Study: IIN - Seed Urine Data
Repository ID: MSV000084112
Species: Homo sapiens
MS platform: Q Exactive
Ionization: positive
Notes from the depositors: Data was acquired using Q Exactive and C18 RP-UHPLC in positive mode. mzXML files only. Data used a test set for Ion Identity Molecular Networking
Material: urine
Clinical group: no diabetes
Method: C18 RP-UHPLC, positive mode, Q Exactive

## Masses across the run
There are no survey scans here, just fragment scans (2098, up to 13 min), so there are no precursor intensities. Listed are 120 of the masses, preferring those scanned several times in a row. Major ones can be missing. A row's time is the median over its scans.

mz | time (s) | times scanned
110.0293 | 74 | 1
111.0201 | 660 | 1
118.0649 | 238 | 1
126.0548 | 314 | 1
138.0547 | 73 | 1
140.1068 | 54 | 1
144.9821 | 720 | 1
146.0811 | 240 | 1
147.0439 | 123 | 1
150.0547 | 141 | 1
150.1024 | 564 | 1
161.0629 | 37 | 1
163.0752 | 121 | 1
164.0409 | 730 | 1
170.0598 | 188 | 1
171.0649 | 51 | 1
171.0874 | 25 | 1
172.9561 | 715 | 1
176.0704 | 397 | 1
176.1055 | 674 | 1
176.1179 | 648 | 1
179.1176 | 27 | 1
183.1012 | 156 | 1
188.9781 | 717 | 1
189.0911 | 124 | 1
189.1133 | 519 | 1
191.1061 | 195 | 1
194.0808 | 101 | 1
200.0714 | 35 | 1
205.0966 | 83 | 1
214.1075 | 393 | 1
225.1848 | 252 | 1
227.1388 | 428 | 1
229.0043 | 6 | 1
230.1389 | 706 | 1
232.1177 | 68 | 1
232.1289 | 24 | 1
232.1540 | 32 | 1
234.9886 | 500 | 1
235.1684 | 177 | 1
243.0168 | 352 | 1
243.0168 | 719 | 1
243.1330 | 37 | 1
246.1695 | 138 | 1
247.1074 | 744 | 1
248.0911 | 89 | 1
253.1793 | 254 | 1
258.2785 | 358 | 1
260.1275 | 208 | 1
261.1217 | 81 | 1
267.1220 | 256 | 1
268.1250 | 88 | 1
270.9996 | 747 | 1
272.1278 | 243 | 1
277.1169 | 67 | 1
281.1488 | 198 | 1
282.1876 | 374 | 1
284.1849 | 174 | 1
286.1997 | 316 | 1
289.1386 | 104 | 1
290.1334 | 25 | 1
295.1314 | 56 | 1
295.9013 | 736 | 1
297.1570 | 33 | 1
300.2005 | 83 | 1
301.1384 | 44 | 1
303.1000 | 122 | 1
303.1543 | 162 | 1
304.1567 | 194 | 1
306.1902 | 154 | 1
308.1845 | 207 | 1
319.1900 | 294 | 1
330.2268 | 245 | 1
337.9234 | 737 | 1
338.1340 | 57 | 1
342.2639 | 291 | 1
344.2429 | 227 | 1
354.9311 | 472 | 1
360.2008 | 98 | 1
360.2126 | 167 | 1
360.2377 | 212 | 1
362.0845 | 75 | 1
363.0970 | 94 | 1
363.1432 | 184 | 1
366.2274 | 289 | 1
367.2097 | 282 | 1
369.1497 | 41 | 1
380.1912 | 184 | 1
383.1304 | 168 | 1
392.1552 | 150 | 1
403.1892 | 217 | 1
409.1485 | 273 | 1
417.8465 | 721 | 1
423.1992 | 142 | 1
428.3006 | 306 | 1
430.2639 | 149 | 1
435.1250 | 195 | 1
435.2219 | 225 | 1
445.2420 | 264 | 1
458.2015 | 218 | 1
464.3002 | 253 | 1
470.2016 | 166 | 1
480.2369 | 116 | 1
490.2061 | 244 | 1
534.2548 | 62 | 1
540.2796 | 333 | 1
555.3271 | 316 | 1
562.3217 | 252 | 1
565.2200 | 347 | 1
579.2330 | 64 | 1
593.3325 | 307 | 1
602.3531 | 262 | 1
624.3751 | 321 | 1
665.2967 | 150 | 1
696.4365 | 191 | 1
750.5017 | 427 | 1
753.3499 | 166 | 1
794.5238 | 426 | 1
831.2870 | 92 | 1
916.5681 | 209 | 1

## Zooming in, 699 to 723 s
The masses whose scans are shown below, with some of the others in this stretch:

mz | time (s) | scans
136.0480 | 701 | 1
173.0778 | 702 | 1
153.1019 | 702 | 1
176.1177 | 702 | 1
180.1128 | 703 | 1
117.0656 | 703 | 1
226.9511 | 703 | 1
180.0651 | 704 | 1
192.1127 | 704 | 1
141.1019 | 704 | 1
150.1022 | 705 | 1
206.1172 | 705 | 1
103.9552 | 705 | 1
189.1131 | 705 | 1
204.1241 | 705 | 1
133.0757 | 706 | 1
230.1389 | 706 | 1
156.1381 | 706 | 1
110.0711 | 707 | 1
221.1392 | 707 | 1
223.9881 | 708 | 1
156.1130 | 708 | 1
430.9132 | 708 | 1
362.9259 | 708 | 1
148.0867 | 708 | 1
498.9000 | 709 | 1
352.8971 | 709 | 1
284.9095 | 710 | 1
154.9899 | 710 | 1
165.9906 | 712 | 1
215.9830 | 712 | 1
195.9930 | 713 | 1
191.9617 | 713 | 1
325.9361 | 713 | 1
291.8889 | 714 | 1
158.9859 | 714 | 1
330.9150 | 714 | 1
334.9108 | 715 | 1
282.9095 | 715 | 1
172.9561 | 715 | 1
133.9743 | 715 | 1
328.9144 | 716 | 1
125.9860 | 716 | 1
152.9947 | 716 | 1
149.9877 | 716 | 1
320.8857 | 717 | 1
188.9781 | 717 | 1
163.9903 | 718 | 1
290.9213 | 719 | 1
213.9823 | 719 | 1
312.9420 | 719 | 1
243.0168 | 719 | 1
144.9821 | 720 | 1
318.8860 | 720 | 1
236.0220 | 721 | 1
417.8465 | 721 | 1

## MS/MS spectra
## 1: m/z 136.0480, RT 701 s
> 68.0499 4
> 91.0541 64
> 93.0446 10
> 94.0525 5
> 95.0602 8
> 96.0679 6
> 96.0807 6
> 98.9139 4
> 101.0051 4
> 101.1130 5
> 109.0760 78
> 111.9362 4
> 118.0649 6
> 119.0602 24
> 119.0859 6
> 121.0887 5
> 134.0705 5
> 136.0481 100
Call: By mass alone: 68.0499 C4H6N+. No formula scored well. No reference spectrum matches.

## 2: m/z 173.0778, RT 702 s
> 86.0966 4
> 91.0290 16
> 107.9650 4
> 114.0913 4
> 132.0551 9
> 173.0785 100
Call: By mass alone: 91.0290 C5H3N2+. No formula scored well. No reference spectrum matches.

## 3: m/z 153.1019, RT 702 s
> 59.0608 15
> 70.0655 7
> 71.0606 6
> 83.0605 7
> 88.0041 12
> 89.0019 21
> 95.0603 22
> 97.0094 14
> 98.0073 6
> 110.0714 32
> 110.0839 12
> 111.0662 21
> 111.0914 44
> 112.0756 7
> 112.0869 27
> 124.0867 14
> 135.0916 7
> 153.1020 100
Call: Tentative composition C8H13N2O+. This scan alone may not settle the call.

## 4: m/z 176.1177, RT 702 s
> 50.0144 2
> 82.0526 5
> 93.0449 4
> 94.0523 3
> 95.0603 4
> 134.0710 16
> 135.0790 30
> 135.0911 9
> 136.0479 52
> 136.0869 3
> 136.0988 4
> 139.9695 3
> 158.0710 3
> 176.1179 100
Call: Tentative composition C10H14N3+. Estimated probability 0.64.
Annotated peaks: 176.1179: C10H14N3+ precursor; 136.0869: C7H10N3+ loss of C3H4; 135.0911: C8H11N2+ loss of C2H3N; 135.0790: C7H9N3+•; 134.0710: C7H8N3+ loss of C3H6; 95.0603: C5H7N2+ loss of C5H7N; 93.0449: C5H5N2+ loss of C5H9N

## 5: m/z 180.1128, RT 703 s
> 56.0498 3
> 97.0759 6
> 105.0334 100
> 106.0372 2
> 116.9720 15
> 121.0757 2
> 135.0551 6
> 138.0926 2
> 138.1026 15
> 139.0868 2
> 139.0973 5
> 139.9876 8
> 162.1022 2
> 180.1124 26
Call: Ion C9H14N3O+, likely [M+H]+ of C9H13N3O; structure open. Estimated probability 0.76.
Annotated peaks: 180.1124: C9H14N3O+ precursor; 138.1026: C7H12N3+ loss of C2H2O; 135.0551: C7H7N2O+ loss of C2H7N; 105.0334: C7H5O+ loss of C2H9N3; 97.0759: C5H9N2+ loss of C4H5NO

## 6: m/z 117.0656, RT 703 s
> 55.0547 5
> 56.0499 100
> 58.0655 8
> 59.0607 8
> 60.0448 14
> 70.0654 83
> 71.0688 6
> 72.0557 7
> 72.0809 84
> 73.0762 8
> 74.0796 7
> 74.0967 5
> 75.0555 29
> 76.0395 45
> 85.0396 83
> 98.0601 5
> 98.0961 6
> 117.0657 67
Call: The ion is C4H9N2O2+. Estimated probability 1.00.
Annotated peaks: 117.0657: C4H9N2O2+ precursor; 85.0396: C3H5N2O+ loss of CH4O; 76.0395: C2H6NO2+ loss of C2H3N; 75.0555: C2H7N2O+ loss of C2H2O; 73.0762: C3H9N2+ loss of CO2; 60.0448: C2H6NO+ loss of C2H3NO; 59.0607: C2H7N2+ loss of C2H2O2; 58.0655: C3H8N+ loss of CHNO2; 56.0499: C3H6N+ loss of CH3NO2

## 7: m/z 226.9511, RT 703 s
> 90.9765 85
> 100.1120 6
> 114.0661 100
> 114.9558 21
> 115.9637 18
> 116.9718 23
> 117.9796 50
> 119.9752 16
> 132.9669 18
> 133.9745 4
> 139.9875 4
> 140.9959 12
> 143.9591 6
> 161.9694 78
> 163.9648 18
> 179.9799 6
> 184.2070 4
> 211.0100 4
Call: Likely salt cluster ion. Estimated probability 0.80.

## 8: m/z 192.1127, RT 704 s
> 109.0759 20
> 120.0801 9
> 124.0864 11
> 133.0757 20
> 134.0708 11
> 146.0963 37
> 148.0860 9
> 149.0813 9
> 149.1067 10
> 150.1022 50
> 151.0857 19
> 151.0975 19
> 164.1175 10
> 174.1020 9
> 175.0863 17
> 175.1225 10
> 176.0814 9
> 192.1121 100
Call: The ion is C10H14N3O+. Estimated probability 0.93.
Annotated peaks: 192.1121: C10H14N3O+ precursor; 176.0814: C9H10N3O+ loss of CH4; 175.0863: C10H11N2O+ loss of NH3; 174.1020: C10H12N3+ loss of H2O; 164.1175: C9H14N3+ loss of CO; 151.0857: C8H11N2O+ loss of C2H3N; 150.1022: C8H12N3+ loss of C2H2O; 149.1067: C9H13N2+ loss of HNCO; 148.0860: C8H10N3+ loss of C2H4O; 134.0708: C7H8N3+ loss of C3H6O; 133.0757: C8H9N2+ loss of C2H5NO; 124.0864: C6H10N3+ loss of C4H4O; 120.0801: C8H10N+ loss of C2H4N2O; 109.0759: C6H9N2+ loss of C4H5NO

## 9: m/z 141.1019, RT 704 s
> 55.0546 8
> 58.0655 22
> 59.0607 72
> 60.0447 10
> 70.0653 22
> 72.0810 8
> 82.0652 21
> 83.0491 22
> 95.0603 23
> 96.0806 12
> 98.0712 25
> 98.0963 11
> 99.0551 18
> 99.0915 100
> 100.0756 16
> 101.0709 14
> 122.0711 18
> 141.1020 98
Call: The ion is C7H13N2O+. Estimated probability 1.00.
Annotated peaks: 141.1020: C7H13N2O+ precursor; 101.0709: C4H9N2O+ loss of C3H4; 100.0756: C5H10NO+ loss of C2H3N; 99.0915: C5H11N2+ loss of C2H2O; 99.0551: C4H7N2O+ loss of C3H6; 98.0963: C6H12N+ loss of HNCO; 96.0806: C6H10N+ loss of CH3NO; 95.0603: C5H7N2+ loss of C2H6O; 83.0491: C5H7O+ loss of C2H6N2; 82.0652: C5H8N+ loss of C2H5NO; 72.0810: C4H10N+ loss of C3H3NO; 70.0653: C4H8N+ loss of C3H5NO; 60.0447: C2H6NO+ loss of C5H7N; 59.0607: C2H7N2+ loss of C5H6O; 58.0655: C3H8N+ loss of C4H5NO; 55.0546: C4H7+ loss of C3H6N2O

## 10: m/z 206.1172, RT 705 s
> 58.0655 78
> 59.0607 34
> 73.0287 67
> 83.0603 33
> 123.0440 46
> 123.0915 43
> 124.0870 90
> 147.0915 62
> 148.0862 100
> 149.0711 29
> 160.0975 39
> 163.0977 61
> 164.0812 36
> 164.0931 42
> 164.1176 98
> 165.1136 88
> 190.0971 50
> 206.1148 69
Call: Tentative composition C12H16NO2+.

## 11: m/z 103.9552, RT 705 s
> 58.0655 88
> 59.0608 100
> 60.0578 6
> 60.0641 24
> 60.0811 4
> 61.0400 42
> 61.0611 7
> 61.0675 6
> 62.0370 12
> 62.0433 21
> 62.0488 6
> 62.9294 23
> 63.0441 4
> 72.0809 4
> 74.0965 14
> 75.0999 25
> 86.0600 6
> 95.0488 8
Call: No formula scored well. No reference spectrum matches.

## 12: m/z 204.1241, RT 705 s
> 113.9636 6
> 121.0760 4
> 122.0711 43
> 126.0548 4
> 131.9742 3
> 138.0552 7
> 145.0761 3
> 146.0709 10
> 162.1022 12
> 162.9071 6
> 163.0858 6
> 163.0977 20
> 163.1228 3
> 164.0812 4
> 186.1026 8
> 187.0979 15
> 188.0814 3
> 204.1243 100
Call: The ion is C10H14N5+. Estimated probability 0.99.
Annotated peaks: 204.1243: C10H14N5+ precursor; 187.0979: C10H11N4+ loss of NH3; 163.0977: C8H11N4+ loss of C2H3N; 163.0858: C7H9N5+•; 162.1022: C9H12N3+ loss of CH2N2; 146.0709: C8H8N3+ loss of C2H6N2; 145.0761: C9H9N2+ loss of CH5N3; 122.0711: C6H8N3+ loss of C4H6N2; 121.0760: C7H9N2+ loss of C3H5N3

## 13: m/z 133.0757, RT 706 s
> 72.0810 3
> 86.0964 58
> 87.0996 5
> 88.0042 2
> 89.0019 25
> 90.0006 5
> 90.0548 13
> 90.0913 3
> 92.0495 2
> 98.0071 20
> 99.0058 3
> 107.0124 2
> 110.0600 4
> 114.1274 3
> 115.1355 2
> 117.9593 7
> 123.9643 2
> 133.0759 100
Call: Tentative composition C8H9N2+. This ion alone may not settle the call.

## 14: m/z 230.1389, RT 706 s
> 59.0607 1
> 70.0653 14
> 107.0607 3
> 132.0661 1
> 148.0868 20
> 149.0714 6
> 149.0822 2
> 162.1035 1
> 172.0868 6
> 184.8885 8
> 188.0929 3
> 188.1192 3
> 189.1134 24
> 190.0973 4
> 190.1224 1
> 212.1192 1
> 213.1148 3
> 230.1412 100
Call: Tentative composition C12H16N5+. Estimated probability 0.74.
Annotated peaks: 230.1412: C12H16N5+ precursor; 189.1134: C10H13N4+ loss of C2H3N; 188.0929: C9H10N5+ loss of C3H6; 172.0868: C10H10N3+ loss of C2H6N2; 149.0822: C7H9N4+ loss of C5H7N; 148.0868: C8H10N3+ loss of C4H6N2; 107.0607: C6H7N2+; 70.0653: C4H8N+; 59.0607: C2H7N2+

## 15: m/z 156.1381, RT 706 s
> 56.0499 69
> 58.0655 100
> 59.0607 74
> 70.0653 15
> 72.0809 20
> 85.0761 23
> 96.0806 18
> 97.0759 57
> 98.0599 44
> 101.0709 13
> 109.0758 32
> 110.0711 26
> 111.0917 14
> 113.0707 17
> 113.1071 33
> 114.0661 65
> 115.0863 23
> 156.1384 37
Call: Ion C9H18NO+, likely [M+H]+ of C9H17NO; structure open.

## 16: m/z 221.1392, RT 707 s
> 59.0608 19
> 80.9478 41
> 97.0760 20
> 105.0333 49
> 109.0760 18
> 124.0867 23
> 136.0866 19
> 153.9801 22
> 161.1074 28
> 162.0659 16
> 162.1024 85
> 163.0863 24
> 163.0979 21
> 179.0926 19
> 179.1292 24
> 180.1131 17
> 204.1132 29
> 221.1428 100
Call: Mass differences fit NH3 to 204.1132, C2H2O to 179.1292, C3H6 to 179.0926, C3H9N to 162.0659. By mass alone: 162.1024 C9H12N3+, 161.1074 C10H13N2+, 136.0866 C7H10N3+, 124.0867 C6H10N3+, 109.0760 C6H9N2+, 97.0760 C5H9N2+, 59.0608 C2H7N2+. No formula scored well. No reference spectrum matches.

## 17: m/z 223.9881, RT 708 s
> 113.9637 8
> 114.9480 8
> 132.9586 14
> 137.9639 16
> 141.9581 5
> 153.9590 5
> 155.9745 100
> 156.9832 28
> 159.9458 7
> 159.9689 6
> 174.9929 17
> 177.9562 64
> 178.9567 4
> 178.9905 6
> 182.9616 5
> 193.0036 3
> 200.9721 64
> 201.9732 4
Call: Likely inorganic or metal-containing ion. Estimated probability 0.80.

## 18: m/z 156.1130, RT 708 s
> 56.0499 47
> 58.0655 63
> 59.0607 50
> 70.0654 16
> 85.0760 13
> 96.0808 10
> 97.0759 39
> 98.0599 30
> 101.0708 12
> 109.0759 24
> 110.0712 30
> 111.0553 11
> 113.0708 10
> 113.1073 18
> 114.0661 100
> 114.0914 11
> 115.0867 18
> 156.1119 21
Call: The ion is C7H14N3O+. Estimated probability 0.99.
Annotated peaks: 156.1119: C7H14N3O+ precursor; 115.0867: C5H11N2O+ loss of C2H3N; 114.0914: C6H12NO+ loss of CH2N2; 114.0661: C4H8N3O+ loss of C3H6; 113.1073: C6H13N2+ loss of HNCO; 113.0708: C5H9N2O+ loss of C2H5N; 111.0553: C5H7N2O+ loss of C2H7N; 110.0712: C5H8N3+ loss of C2H6O; 109.0759: C6H9N2+ loss of CH5NO; 101.0708: C4H9N2O+ loss of C3H5N; 98.0599: C5H8NO+ loss of C2H6N2; 97.0759: C5H9N2+ loss of C2H5NO; 96.0808: C6H10N+ loss of CH4N2O; 85.0760: C4H9N2+ loss of C3H5NO; 70.0654: C4H8N+ loss of C3H6N2O; 59.0607: C2H7N2+ loss of C5H7NO; 58.0655: C3H8N+ loss of C4H6N2O; 56.0499: C3H6N+

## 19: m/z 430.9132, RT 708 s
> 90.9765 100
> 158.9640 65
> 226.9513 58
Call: Likely salt cluster ion. Estimated probability 0.84.

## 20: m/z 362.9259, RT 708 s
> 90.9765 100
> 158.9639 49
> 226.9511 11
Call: Likely salt cluster ion. Estimated probability 0.94.

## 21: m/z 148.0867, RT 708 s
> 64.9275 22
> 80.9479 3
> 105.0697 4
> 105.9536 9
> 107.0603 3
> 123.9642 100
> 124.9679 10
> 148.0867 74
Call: Tentative composition C8H10N3+. Possibly formed in the source. Some main peaks are unassigned, so the spectrum may be mixed.

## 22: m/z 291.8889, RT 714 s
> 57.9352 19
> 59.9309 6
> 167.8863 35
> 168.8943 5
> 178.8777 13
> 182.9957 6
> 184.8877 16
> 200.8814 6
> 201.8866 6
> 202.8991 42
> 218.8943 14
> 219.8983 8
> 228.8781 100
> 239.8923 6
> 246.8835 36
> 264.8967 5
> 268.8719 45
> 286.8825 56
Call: Likely inorganic or metal-containing ion. Estimated probability 0.80.

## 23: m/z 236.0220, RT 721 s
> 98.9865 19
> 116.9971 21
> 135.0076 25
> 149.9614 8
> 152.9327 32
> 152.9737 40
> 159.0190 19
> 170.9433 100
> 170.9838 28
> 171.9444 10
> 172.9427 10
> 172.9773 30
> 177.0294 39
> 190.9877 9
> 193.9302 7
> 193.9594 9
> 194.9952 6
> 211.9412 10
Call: Likely inorganic or metal-containing ion. Estimated probability 0.80.

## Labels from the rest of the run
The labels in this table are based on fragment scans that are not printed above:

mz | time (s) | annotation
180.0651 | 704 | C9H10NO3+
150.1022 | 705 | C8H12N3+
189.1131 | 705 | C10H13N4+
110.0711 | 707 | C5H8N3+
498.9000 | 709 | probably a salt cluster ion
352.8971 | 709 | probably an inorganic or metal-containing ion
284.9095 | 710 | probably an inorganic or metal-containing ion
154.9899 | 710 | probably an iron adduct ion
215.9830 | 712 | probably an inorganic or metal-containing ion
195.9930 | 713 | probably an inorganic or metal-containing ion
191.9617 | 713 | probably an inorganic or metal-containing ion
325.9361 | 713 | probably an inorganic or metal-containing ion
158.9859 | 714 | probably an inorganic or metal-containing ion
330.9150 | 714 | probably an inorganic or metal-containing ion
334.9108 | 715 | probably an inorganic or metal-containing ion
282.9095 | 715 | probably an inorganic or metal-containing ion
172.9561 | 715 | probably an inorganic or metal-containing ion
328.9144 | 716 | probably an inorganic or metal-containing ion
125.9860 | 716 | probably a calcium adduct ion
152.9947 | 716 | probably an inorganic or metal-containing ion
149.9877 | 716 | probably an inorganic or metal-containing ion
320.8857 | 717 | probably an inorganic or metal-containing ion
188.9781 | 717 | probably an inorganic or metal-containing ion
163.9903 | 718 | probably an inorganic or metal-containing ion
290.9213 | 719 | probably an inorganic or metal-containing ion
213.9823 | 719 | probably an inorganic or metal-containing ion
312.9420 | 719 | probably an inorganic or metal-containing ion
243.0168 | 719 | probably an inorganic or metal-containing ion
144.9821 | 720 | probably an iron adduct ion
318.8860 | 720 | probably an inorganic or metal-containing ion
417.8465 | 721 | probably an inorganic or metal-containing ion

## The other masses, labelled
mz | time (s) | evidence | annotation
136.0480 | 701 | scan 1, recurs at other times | not assigned (perhaps background, or a peak's tail)
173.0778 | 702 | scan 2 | not assigned
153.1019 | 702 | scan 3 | tentatively C8H13N2O+
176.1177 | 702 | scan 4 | tentatively C10H14N3+
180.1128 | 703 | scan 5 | probably C9H13N3O [M+H]+
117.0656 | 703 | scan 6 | C4H9N2O2+
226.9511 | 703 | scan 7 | probably a salt cluster ion
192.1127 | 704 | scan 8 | C10H14N3O+
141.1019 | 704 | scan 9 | C7H13N2O+
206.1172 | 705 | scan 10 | tentatively C12H16NO2+
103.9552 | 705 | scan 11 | not assigned
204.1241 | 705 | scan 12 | C10H14N5+
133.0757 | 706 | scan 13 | tentatively C8H9N2+
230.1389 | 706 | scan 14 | tentatively C12H16N5+
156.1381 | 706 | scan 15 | probably C9H17NO [M+H]+
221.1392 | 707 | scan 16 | not assigned
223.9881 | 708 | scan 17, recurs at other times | probably an inorganic or metal-containing ion (perhaps background, or a peak's tail)
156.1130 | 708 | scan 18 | C7H14N3O+
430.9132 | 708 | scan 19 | probably a salt cluster ion
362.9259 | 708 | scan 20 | probably a salt cluster ion
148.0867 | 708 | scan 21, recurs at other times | tentatively C8H10N3+ (the spectrum may be mixed) (perhaps background, or a peak's tail)
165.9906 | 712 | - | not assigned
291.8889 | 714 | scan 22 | probably an inorganic or metal-containing ion
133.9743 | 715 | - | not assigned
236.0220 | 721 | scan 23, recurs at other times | probably an inorganic or metal-containing ion (perhaps background, or a peak's tail)